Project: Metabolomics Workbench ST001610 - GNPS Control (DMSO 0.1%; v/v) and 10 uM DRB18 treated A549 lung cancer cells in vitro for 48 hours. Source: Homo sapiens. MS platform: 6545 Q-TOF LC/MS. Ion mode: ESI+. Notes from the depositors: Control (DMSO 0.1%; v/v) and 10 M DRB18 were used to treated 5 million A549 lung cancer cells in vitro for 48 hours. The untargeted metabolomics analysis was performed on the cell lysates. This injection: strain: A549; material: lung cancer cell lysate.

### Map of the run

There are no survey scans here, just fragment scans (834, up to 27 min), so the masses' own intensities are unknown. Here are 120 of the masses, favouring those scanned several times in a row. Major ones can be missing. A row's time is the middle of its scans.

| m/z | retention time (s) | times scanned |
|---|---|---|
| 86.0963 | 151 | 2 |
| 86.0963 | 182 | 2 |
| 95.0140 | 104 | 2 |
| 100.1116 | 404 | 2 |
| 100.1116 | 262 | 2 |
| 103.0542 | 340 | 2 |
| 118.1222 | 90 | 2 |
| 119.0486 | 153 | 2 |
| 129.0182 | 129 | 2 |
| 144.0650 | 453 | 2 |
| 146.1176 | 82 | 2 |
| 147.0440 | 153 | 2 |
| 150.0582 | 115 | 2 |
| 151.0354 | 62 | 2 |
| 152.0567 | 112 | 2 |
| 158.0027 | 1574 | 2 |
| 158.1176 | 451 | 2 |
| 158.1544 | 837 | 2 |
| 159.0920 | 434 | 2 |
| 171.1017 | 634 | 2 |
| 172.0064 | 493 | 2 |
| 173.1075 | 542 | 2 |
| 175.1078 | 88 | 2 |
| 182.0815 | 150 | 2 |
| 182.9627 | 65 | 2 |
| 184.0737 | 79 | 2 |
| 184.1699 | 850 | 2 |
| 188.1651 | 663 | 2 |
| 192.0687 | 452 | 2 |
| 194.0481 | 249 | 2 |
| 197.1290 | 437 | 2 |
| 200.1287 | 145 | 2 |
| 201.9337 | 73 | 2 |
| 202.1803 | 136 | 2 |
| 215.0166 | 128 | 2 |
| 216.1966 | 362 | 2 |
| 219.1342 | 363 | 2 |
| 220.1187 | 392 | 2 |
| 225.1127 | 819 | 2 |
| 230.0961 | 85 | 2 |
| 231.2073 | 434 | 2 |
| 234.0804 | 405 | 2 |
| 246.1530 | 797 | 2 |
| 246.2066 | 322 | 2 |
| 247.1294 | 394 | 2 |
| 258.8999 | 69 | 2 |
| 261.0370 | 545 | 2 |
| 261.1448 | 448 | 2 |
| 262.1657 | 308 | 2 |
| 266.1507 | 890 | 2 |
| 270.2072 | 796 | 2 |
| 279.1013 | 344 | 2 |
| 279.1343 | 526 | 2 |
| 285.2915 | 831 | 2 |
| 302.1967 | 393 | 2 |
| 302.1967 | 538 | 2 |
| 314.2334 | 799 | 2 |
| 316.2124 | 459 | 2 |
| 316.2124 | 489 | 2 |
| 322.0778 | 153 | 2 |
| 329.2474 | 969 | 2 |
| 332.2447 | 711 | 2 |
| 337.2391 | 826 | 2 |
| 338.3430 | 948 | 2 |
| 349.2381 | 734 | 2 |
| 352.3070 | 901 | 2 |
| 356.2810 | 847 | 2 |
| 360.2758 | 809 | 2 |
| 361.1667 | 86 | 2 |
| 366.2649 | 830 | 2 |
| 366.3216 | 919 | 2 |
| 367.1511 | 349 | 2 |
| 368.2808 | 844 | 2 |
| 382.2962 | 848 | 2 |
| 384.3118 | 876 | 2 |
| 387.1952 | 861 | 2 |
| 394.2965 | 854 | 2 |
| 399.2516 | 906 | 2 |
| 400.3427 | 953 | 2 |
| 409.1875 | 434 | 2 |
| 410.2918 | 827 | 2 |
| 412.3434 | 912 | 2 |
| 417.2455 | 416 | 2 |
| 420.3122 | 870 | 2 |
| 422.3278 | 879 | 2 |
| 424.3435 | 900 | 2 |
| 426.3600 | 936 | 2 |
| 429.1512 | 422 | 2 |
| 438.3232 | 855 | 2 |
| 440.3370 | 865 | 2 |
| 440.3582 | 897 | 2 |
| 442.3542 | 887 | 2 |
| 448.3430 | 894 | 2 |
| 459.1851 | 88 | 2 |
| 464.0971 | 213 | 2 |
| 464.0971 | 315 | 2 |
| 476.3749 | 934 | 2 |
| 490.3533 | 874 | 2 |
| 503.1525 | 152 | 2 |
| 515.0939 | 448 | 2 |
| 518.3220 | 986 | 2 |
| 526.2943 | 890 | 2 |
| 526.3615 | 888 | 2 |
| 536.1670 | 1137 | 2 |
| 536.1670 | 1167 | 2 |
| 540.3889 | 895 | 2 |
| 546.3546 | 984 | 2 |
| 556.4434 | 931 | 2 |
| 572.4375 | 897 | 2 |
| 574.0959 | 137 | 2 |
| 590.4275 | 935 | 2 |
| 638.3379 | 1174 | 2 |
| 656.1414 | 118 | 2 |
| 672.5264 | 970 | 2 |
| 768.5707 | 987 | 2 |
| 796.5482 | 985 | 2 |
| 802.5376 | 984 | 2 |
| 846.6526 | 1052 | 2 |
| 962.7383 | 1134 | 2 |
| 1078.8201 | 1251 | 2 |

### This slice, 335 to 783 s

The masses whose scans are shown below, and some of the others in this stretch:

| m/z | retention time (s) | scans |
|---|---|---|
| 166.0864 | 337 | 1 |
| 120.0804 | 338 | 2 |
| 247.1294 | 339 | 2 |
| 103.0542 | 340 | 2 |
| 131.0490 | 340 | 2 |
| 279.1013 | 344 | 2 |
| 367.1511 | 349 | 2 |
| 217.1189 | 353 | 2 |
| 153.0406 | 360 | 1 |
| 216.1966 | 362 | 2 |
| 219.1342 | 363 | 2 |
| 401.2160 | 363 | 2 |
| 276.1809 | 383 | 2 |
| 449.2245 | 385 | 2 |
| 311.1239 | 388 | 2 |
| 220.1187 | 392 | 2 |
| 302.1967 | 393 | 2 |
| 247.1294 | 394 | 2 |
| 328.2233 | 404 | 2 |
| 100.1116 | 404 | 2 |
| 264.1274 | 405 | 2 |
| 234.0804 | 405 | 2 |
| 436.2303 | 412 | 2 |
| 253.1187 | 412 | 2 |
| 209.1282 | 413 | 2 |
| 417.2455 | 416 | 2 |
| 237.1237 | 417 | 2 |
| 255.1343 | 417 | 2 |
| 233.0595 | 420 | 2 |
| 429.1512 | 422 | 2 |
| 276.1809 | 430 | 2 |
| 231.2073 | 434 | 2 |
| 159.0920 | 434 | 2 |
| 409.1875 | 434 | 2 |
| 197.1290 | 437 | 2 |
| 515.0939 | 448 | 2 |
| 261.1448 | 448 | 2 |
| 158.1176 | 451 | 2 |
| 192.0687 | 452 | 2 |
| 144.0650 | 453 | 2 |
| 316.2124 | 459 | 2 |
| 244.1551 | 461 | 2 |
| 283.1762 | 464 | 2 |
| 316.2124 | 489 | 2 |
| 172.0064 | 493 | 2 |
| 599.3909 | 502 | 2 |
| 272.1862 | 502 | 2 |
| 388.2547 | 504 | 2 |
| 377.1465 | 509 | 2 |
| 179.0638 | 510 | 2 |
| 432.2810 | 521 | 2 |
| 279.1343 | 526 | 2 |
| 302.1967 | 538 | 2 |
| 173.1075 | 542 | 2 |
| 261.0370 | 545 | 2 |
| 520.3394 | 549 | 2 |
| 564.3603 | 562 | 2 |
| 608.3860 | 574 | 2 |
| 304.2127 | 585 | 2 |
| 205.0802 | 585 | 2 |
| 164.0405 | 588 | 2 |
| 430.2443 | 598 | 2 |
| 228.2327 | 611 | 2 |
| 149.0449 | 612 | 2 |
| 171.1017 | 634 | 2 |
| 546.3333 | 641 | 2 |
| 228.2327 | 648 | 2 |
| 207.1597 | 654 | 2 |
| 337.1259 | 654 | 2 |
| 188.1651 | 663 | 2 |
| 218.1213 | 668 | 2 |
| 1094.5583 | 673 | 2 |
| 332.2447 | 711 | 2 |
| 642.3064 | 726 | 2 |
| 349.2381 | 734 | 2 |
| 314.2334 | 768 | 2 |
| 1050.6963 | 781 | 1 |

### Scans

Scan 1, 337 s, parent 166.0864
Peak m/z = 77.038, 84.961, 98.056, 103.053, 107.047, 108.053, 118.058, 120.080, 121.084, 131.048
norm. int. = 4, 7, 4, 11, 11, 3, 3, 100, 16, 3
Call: [M+H]+ of C9H11NO2, probably Phenylalanine, NC(Cc1ccccc1)C(=O)O. A better scan would help confirm this. Estimated probability 0.87.
Candidates for C9H11NO2 [M+H]+, with the chance of each: Phenylalanine, NC(Cc1ccccc1)C(=O)O (0.87) | none of these (0.13)
Assigned peaks: 77.038 = C6H5+ phenyl | 103.053 = C8H7+ (loss of CH5NO2) | 120.080 = C8H10N+ phenylalanine immonium

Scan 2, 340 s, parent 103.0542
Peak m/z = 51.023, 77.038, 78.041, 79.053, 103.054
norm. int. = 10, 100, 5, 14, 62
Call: Ion formula C8H7+; adduct and structure open. Estimated probability 0.91.
Assigned peaks: 51.023 = C4H3+ (loss of C4H4) | 77.038 = C6H5+ (loss of C2H2) | 103.054 = C8H7+ (precursor)

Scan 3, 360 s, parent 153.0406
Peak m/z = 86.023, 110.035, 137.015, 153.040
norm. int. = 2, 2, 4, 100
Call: Tentative composition C5H5N4O2+. Estimated probability 0.51.
Assigned peaks: 110.035 = C4H4N3O+ (loss of HNCO) | 153.040 = C5H5N4O2+ (precursor)

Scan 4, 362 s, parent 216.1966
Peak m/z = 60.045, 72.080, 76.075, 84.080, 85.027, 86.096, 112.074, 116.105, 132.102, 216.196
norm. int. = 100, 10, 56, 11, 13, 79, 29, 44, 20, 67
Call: C12H26NO2+; most likely C12H25NO2 as [M+H]+. No structure assigned. A better scan would help confirm this. Estimated probability 0.72.
Assigned peaks: 60.045 = C2H6NO+ | 72.080 = C4H10N+ | 76.075 = C3H10NO+ | 85.027 = C4H5O2+ | 86.096 = C5H12N+ | 132.102 = C6H14NO2+ (loss of C6H12) | 216.196 = C12H26NO2+ (precursor)

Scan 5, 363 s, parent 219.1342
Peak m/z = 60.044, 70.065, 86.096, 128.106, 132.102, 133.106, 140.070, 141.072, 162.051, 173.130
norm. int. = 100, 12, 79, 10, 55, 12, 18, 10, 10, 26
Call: Formula C9H18N2O4, ion [M+H]+. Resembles Serylleucine (CC(C)CC(NC(=O)C(N)CO)C(=O)O) but not peak for peak; possibly an isomer. Ambiguous: Ser-Ile (CCC(C)C(NC(=O)C(N)CO)C(=O)O) fits too.
Assigned peaks: 60.044 = C2H6NO+ | 70.065 = C4H8N+ | 86.096 = C5H12N+ | 128.106 = C7H14NO+ (loss of C2H5NO3) | 132.102 = C6H14NO2+ (loss of C3H5NO2)

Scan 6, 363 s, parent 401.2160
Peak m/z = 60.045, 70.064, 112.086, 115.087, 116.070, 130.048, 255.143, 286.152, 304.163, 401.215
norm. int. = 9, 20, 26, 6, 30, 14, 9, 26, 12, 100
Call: C16H29N6O6+; most likely C16H28N6O6 as [M+H]+. No structure assigned. Estimated probability 0.93.
Assigned peaks: 60.045 = C2H6NO+ | 70.064 = C4H8N+ | 112.086 = C5H10N3+ | 115.087 = C5H11N2O+ | 116.070 = C5H10NO2+ | 255.143 = C11H19N4O3+ | 286.152 = C11H20N5O4+ | 401.215 = C16H29N6O6+ (precursor)

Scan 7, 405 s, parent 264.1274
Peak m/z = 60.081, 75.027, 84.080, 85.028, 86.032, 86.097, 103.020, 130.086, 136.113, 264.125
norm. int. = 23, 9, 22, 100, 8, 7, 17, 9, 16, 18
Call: Ion formula C11H22NO4S+; adduct and structure open. Estimated probability 0.95.
Candidates, with the chance of each: C[N+](C)(C)CC(CC(=O)O)OC(=O)CCCS as [M]+ (0.18) | CSCCC(=O)OC(CC(=O)[O-])C[N+](C)(C)C as [M+H]+ (0.03) | none of these (0.79)
Assigned peaks: 60.081 = C3H10N+ | 75.027 = C3H7S+ | 84.080 = C5H10N+ | 85.028 = C4H5O2+ | 86.097 = C5H12N+ | 130.086 = C6H12NO2+ | 264.125 = C11H22NO4S+ (precursor)

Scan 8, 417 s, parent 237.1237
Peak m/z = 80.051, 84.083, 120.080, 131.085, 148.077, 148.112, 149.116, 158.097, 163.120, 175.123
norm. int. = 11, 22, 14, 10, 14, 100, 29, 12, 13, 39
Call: Ion formula C12H17N2O3+; adduct and structure open. Estimated probability 0.99.
Assigned peaks: 120.080 = C8H10N+ | 131.085 = C10H11+ | 148.112 = C10H14N+ (loss of C2H3NO3) | 158.097 = C11H12N+ (loss of CH5NO3) | 175.123 = C11H15N2+ (loss of CH2O3)

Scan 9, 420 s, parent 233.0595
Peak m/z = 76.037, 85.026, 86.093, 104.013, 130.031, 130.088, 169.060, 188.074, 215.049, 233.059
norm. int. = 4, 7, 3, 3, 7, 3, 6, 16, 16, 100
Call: Tentative composition C8H13N2O4S+. The call may need more than this one scan.

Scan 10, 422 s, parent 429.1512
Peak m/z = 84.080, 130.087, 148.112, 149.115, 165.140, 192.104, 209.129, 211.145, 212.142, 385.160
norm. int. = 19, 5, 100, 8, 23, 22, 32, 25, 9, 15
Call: Neutral losses: CO2 to 385.160. Fragments with one fitting formula: 148.112 C10H14N+, 84.080 C5H10N+. Possible markers: 84.080 (lysine or pipecolate immonium). No confident formula. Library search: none.

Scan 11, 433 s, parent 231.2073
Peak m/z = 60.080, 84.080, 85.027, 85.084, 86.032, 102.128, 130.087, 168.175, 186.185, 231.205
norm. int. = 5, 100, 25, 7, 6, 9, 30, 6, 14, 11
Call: C12H27N2O2+; most likely C12H26N2O2 as [M+H]+. No structure assigned. Estimated probability 0.95.
Candidates for C12H26N2O2 [M+H]+, with the chance of each: 2-amino-6-(dipropylamino)hexanoic acid, CCCN(CCC)CCCCC(N)C(=O)O (0.21) | 2-amino-6-(hexylamino)hexanoic acid, CCCCCCNCCCCC(N)C(=O)O (0.19) | none of these (0.60)
Assigned peaks: 60.080 = C3H10N+ | 84.080 = C5H10N+ | 102.128 = C6H16N+ | 130.087 = C6H12NO2+ | 168.175 = C11H22N+ (loss of CH5NO2) | 186.185 = C11H24NO+ (loss of CH3NO) | 231.205 = C12H27N2O2+ (precursor)

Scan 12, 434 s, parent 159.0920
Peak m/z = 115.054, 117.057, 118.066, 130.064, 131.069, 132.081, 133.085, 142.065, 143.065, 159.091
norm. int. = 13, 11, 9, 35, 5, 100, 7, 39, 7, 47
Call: C10H11N2+; most likely C10H10N2 as [M+H]+. No structure assigned. Estimated probability 0.80.
Candidates for C10H10N2 [M+H]+, with the chance of each: 1,2,3,4-tetrahydropyrrolo[2,3-b]indole, c1ccc2c3c([nH]c2c1)NCC3 (0.15) | none of these (0.85)
Assigned peaks: 115.054 = C9H7+ (loss of CH4N2) | 117.057 = C8H7N+• | 118.066 = C8H8N+ (loss of C2H3N) | 130.064 = C9H8N+ (loss of CH3N) | 132.081 = C9H10N+ (loss of HCN) | 142.065 = C10H8N+ (loss of NH3) | 159.091 = C10H11N2+ (precursor)

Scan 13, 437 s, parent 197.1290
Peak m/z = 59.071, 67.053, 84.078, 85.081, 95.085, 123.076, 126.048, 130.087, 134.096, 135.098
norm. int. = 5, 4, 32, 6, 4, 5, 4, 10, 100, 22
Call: Tentative composition C10H17N2O2+. The call may need more than this one scan. Estimated probability 0.72.
Candidates for C10H16N2O2 [M+H]+, with the chance of each: alpha-Amino-1H-pyrrole-1-hexanoic acid, NC(CCCCn1cccc1)C(=O)O (0.44) | none of these (0.56)
Assigned peaks: 67.053 = C5H7+ | 130.087 = C6H12NO2+ (loss of C4H5N) | 134.096 = C9H12N+ (loss of CH5NO2)

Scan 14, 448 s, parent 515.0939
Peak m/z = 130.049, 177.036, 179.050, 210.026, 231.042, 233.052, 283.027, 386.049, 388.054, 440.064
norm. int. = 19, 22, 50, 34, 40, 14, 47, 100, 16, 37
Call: Likely metal adduct ion. Estimated probability 0.53.

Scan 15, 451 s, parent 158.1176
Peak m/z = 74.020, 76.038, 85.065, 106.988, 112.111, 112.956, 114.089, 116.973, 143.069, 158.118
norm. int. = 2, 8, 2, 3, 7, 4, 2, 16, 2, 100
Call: C8H16NO2+; most likely C8H15NO2 as [M+H]+. No structure assigned.

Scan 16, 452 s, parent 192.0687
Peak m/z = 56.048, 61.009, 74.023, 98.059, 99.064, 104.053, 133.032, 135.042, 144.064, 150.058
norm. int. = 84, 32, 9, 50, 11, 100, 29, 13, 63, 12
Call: Level 2: N-acetyl-dl-methionine | C7H13NO3S | [M+H]+ | CSCCC(NC(C)=O)C(=O)O Alternative with the same formula: CCCC(=O)NC(CS)C(=O)O.
Assigned peaks: 74.023 = C2H4NO2+ | 98.059 = C5H8NO+ (loss of C2H6O2S) | 104.053 = C4H10NS+ (loss of C3H4O3) | 133.032 = C5H9O2S+ (loss of C2H5NO) | 150.058 = C5H12NO2S+ (loss of C2H2O)

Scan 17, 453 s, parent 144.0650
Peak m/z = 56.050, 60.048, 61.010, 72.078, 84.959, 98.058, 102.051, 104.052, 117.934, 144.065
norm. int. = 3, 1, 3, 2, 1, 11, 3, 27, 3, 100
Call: Neutral losses: CH2O2 to 98.058. Fragments with one fitting formula: 56.050 C3H6N+. No confident formula. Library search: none.

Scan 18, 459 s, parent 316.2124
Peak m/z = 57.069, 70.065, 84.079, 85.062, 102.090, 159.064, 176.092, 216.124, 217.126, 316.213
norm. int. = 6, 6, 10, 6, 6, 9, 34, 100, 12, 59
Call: [M+H]+ of C16H29NO5; best candidate, uncertain: COC(=O)CCC(=O)OCCN1C(C)(C)CC(O)CC1(C)C. Estimated probability 0.62.
Candidates for C16H29NO5 [M+H]+, with the chance of each: COC(=O)CCC(=O)OCCN1C(C)(C)CC(O)CC1(C)C (0.62) | C=C(CC(=O)OC)OOCCN1C(C)(C)CC(O)CC1(C)C (0.06) | COC(=O)CCC(=O)OCCN1C(C)(C)CCC(O)C1(C)C (0.03) | none of these (0.29)
Assigned peaks: 57.069 = C4H9+ | 70.065 = C4H8N+ | 102.090 = C5H12NO+ | 159.064 = C7H11O4+ | 176.092 = C7H14NO4+ | 216.124 = C10H18NO4+ | 316.213 = C16H30NO5+ (precursor)

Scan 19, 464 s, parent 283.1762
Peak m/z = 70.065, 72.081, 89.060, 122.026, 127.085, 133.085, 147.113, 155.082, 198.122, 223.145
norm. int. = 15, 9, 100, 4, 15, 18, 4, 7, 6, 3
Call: Fragments with one fitting formula: 89.060 C4H9O2+, 72.081 C4H10N+, 70.065 C4H8N+. Possible markers: 89.060 (polyethylene glycol unit), 70.065 (proline immonium). No confident formula. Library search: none.

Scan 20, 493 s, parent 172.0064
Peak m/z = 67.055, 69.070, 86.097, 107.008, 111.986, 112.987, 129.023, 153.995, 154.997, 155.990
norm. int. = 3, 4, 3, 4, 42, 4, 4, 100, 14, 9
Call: Tentative composition C6H6NO3S+. This ion alone may not settle the call. Estimated probability 0.64.
Assigned peaks: 111.986 = C4H2NOS+ (loss of C2H4O2) | 153.995 = C6H4NO2S+ (loss of H2O)

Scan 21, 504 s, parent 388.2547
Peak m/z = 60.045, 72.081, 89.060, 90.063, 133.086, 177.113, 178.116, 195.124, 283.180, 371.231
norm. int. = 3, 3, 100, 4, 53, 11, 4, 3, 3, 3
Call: [M+NH4]+ of C16H34O9, probably Octaethylene glycol, OCCOCCOCCOCCOCCOCCOCCOCCO. Estimated probability 0.87.
Candidates for C16H34O9 [M+NH4]+, with the chance of each: Octaethylene glycol, OCCOCCOCCOCCOCCOCCOCCOCCO (0.87) | none of these (0.13)
Assigned peaks: 89.060 = C4H9O2+ (piece *CCOCCO) | 133.086 = C6H13O3+ (piece *CCOCCOCCO) | 177.113 = C8H17O4+ (piece *CCOCCOCCOCCO)

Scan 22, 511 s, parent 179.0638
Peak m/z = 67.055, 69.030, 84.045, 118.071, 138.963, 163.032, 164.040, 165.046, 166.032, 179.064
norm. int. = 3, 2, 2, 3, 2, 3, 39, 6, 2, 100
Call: Formula candidates: C9H11N2S+, score 0.62. If right, neutral C9H10N2S, [M+H]+. Under C9H11N2S+: fragment formulas: 163.032 C8H7N2S+, 67.055 C5H7+. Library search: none.

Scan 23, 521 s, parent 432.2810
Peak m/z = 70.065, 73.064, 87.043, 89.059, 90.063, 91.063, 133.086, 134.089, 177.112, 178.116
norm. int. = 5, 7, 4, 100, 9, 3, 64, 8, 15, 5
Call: [M+NH4]+ of C18H38O10, probably Nonaethylene glycol, OCCOCCOCCOCCOCCOCCOCCOCCOCCO. Estimated probability 0.85. Class: Organooxygen compounds.
Candidates for C18H38O10 [M+NH4]+, with the chance of each: Nonaethylene glycol, OCCOCCOCCOCCOCCOCCOCCOCCOCCO (0.85) | none of these (0.15)
Assigned peaks: 73.064 = C4H9O+ | 89.059 = C4H9O2+ (piece *CCOCCO) | 133.086 = C6H13O3+ (piece *CCOCCOCCO) | 177.112 = C8H17O4+ (piece *CCOCCOCCOCCO)

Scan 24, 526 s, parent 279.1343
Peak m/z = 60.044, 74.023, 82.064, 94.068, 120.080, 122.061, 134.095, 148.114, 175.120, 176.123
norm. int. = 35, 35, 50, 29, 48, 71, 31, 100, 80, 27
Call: Fragments with one fitting formula: 120.080 C8H10N+, 74.023 C2H4NO2+, 60.044 C2H6NO+. Possible markers: 120.080 (phenylalanine immonium). No confident formula. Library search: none.

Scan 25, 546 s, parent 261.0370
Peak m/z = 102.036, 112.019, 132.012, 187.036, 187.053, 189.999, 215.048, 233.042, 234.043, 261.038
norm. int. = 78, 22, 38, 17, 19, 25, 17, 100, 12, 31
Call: Tentative composition C9H13N2O3S2+. Estimated probability 0.72.
Assigned peaks: 102.036 = C4H8NS+ | 132.012 = C4H6NO2S+ | 187.036 = C7H11N2S2+ (loss of C2H2O3) | 187.053 = C7H11N2O2S+ (loss of C2H2OS) | 189.999 = C6H8NO2S2+ (loss of C3H5NO) | 215.048 = C8H11N2O3S+ (loss of CH2S) | 233.042 = C8H13N2O2S2+ (loss of CO) | 261.038 = C9H13N2O3S2+ (precursor)

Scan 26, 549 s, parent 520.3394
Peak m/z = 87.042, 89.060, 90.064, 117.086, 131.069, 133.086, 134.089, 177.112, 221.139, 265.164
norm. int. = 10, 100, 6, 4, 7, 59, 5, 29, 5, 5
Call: Fragments with one fitting formula: 89.060 C4H9O2+. Possible markers: 89.060 (polyethylene glycol unit). Formula candidates: C28H46N3O6+, score 0.50. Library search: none.

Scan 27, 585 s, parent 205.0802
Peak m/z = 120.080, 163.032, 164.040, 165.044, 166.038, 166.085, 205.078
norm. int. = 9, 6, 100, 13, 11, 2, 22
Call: C11H13N2S+; most likely C11H12N2S as [M+H]+. No structure assigned. Estimated probability 0.76.
Candidates for C11H12N2S [M+H]+, with the chance of each: 1-methyl-2-prop-2-enylsulfanylbenzimidazole, C=CCSc1nc2ccccc2n1C (0.21) | none of these (0.79)
Assigned peaks: 120.080 = C8H10N+ (loss of C3H3NS) | 163.032 = C8H7N2S+ (loss of C3H6) | 164.040 = C8H8N2S+• | 205.078 = C11H13N2S+ (precursor)

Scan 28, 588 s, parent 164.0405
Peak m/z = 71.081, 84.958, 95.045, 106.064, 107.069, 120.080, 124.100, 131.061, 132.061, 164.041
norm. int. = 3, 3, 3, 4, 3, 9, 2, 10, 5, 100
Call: No confident formula. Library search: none.

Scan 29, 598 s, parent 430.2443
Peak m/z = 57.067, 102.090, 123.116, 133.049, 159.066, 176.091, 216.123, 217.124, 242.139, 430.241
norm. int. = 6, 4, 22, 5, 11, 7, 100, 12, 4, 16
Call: [M+H]+ of C21H35NO8, probably COC(=O)CCC(=O)OCCN1C(C)(C)CC(OC(=O)CCC(=O)OC)CC1(C)C. Estimated probability 0.77. Class: Carboxylic acids and derivatives.
Candidates for C21H35NO8 [M+H]+, with the chance of each: COC(=O)CCC(=O)OCCN1C(C)(C)CC(OC(=O)CCC(=O)OC)CC1(C)C (0.77) | none of these (0.23)
Assigned peaks: 102.090 = C5H12NO+ | 123.116 = C9H15+ | 133.049 = C5H9O4+ (piece *OC(=O)CCC(=O)OC) | 159.066 = C7H11O4+ (piece *CCOC(=O)CCC(=O)OC) | 176.091 = C7H14NO4+ | 216.123 = C10H18NO4+ | 242.139 = C12H20NO4+ | 430.241 = C21H36NO8+ (precursor)

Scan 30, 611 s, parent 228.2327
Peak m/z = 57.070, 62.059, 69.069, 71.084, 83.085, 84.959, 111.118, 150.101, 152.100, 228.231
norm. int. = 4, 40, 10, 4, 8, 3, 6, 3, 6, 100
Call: C14H30NO+; most likely C14H29NO as [M+H]+. No structure assigned. A better scan would help confirm this. Estimated probability 0.73.
Assigned peaks: 57.070 = C4H9+ | 62.059 = C2H8NO+ | 69.069 = C5H9+ | 83.085 = C6H11+ | 111.118 = C8H15+ | 228.231 = C14H30NO+ (precursor)

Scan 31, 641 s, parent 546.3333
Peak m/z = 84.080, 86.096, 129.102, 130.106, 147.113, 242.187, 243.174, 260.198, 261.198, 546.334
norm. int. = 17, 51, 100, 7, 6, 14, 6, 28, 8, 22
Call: Fragments with one fitting formula: 86.096 C5H12N+, 84.080 C5H10N+. Possible markers: 86.096 (leucine or isoleucine immonium), 84.080 (lysine or pipecolate immonium). No confident formula. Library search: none.

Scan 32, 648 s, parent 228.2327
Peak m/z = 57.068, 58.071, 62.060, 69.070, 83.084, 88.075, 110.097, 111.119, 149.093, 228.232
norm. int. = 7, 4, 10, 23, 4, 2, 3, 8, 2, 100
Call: C14H30NO+; most likely C14H29NO as [M+H]+. No structure assigned. A better scan would help confirm this. Estimated probability 0.82.
Candidates for C14H29NO [M+H]+, with the chance of each: 2-(cyclododecylamino)ethanol, OCCNC1CCCCCCCCCCC1 (0.06) | 2-(dodec-1-enylamino)ethanol, CCCCCCCCCCC=CNCCO (0.06) | none of these (0.88)
Assigned peaks: 62.060 = C2H8NO+ | 69.070 = C5H9+ | 88.075 = C4H10NO+ | 110.097 = C7H12N+ | 228.232 = C14H30NO+ (precursor)

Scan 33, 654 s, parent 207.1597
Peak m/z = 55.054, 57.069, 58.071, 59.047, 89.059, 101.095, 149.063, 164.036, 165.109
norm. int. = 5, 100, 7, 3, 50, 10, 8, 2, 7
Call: [M+H]+ of C10H22O4, probably Triethylene glycol monobutyl ether, CCCCOCCOCCOCCO. Estimated probability 0.75.
Candidates for C10H22O4 [M+H]+, with the chance of each: Triethylene glycol monobutyl ether, CCCCOCCOCCOCCO (0.75) | none of these (0.25)
Assigned peaks: 55.054 = C4H7+ | 57.069 = C4H9+ (piece *CCCC) | 89.059 = C4H9O2+ (piece *CCOCCO)

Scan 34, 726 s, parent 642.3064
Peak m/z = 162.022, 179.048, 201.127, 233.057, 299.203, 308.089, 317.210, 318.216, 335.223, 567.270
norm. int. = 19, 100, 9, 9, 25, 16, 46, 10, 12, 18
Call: C30H48N3O10S+; most likely C30H47N3O10S as [M+H]+. No structure assigned. Estimated probability 0.84. Class: Carboxylic acids and derivatives.
Candidates for C30H47N3O10S [M+H]+, with the chance of each: prostaglandin A2-S-(R)-glutathione, CCCCCC(O)C=CC1C(SCC(NC(=O)CCC(N)C(=O)O)C(=O)NCC(=O)O)CC(=O)C1CC=CCCCC(=O)O (0.14) | prostaglandin J2-S-(S)-glutathione, CCCCCC(O)C=CC1C(=O)CC(SCC(NC(=O)CCC(N)C(=O)O)C(=O)NCC(=O)O)C1CC=CCCCC(=O)O (0.10) | CCCCCC(=O)CC(SCC(NC(=O)CCC(N)C(=O)O)C(=O)NCC(=O)O)C1C(=O)CCC1CC=CCCCC(=O)O (in silico) (0.03) | none of these (0.73)
Assigned peaks: 162.022 = C5H8NO3S+ | 201.127 = C14H17O+ | 299.203 = C17H31O2S+ | 308.089 = C10H18N3O6S+ | 317.210 = C20H29O3+ | 335.223 = C17H35O4S+ | 567.270 = C28H43N2O8S+ (loss of C2H5NO2)

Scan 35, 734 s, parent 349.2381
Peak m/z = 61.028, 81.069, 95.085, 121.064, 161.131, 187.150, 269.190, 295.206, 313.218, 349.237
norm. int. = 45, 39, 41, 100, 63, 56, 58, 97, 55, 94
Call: Ion formula C21H33O4+; adduct and structure open.

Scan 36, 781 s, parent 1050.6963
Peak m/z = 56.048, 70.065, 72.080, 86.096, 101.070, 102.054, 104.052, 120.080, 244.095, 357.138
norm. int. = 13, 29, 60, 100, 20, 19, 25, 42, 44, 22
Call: Fragments with one fitting formula: 120.080 C8H10N+, 102.054 C4H8NO2+, 101.070 C4H9N2O+, 86.096 C5H12N+, 72.080 C4H10N+, 70.065 C4H8N+. Possible markers: 120.080 (phenylalanine immonium), 86.096 (leucine or isoleucine immonium), 70.065 (proline immonium). No confident formula. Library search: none.

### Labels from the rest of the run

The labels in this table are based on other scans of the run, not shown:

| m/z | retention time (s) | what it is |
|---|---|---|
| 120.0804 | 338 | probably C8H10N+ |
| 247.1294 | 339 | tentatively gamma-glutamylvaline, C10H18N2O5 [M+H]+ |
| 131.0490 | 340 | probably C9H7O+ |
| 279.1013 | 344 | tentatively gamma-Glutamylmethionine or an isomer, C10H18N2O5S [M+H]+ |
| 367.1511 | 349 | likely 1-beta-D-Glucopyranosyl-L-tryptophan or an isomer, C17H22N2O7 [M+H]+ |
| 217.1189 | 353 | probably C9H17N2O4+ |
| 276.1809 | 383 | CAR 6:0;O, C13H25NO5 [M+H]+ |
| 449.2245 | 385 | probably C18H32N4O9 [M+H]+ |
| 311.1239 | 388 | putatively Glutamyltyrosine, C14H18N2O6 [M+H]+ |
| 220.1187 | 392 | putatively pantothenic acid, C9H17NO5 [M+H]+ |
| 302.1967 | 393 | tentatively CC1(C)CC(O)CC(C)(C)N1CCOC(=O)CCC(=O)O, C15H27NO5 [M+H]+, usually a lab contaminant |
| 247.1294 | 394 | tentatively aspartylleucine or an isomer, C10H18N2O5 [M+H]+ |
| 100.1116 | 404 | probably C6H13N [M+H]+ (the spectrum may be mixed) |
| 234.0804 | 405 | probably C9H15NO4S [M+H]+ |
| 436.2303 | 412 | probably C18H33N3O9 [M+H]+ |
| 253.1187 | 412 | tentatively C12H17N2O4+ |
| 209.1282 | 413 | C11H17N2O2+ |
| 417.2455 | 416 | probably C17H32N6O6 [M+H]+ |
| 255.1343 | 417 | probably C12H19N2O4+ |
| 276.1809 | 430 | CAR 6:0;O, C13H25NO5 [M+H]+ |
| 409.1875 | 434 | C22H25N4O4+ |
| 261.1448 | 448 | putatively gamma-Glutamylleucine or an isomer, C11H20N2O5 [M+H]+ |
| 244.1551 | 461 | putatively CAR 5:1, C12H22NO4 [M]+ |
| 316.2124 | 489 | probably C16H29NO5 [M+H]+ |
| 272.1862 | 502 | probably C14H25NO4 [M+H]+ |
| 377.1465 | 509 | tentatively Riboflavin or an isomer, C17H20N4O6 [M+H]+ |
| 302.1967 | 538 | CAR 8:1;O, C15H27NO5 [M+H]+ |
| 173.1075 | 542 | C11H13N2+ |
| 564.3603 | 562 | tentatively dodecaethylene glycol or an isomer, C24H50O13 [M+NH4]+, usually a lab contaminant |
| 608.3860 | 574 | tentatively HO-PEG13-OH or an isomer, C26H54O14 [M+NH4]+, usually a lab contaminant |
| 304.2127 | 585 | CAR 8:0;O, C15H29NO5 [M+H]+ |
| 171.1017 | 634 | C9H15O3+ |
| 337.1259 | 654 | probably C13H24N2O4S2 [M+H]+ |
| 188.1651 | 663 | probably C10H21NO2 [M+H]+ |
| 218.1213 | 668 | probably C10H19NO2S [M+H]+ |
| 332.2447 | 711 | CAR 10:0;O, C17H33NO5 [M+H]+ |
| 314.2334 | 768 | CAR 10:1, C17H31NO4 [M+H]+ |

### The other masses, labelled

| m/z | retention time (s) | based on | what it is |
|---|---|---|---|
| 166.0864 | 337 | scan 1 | likely Phenylalanine, C9H11NO2 [M+H]+ |
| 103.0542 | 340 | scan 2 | C8H7+ |
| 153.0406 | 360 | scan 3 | tentatively C5H5N4O2+ |
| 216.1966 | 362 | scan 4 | probably C12H25NO2 [M+H]+ |
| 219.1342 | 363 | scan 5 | tentatively Serylleucine or an isomer, C9H18N2O4 [M+H]+ |
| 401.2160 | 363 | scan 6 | probably C16H28N6O6 [M+H]+ |
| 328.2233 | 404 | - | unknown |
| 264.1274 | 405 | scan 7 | C11H22NO4S+ |
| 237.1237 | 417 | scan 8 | C12H17N2O3+ |
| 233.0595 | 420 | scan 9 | tentatively C8H13N2O4S+ |
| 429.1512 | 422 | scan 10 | unknown |
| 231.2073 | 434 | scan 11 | probably C12H26N2O2 [M+H]+ |
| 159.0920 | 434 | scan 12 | probably C10H10N2 [M+H]+ |
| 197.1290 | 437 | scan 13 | tentatively C10H17N2O2+ |
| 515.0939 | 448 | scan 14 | probably a metal adduct ion |
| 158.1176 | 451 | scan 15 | probably C8H15NO2 [M+H]+ |
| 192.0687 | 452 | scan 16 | putatively N-acetyl-dl-methionine or an isomer, C7H13NO3S [M+H]+ |
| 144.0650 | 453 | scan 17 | unknown |
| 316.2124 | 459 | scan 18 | tentatively COC(=O)CCC(=O)OCCN1C(C)(C)CC(O)CC1(C)C, C16H29NO5 [M+H]+, usually a lab contaminant |
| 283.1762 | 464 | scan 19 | unknown |
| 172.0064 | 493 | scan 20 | tentatively C6H6NO3S+ |
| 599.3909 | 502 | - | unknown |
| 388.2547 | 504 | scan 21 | likely Octaethylene glycol, C16H34O9 [M+NH4]+, usually a lab contaminant |
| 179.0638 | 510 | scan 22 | unknown |
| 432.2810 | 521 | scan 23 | likely Nonaethylene glycol, C18H38O10 [M+NH4]+, usually a lab contaminant |
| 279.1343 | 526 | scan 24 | unknown |
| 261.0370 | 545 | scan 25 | tentatively C9H13N2O3S2+ |
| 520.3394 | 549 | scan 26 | unknown |
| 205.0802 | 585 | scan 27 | probably C11H12N2S [M+H]+ |
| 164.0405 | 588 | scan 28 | unknown |
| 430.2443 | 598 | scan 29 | likely COC(=O)CCC(=O)OCCN1C(C)(C)CC(OC(=O)CCC(=O)OC)CC1(C)C, C21H35NO8 [M+H]+, usually a lab contaminant |
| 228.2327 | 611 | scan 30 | probably C14H29NO [M+H]+ |
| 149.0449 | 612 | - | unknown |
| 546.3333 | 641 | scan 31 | unknown |
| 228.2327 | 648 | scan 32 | probably C14H29NO [M+H]+ |
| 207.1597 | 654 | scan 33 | likely Triethylene glycol monobutyl ether, C10H22O4 [M+H]+, usually a lab contaminant |
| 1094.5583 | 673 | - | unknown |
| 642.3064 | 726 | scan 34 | probably C30H47N3O10S [M+H]+ |
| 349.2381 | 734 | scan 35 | probably C21H33O4+ |
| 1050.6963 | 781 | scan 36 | unknown |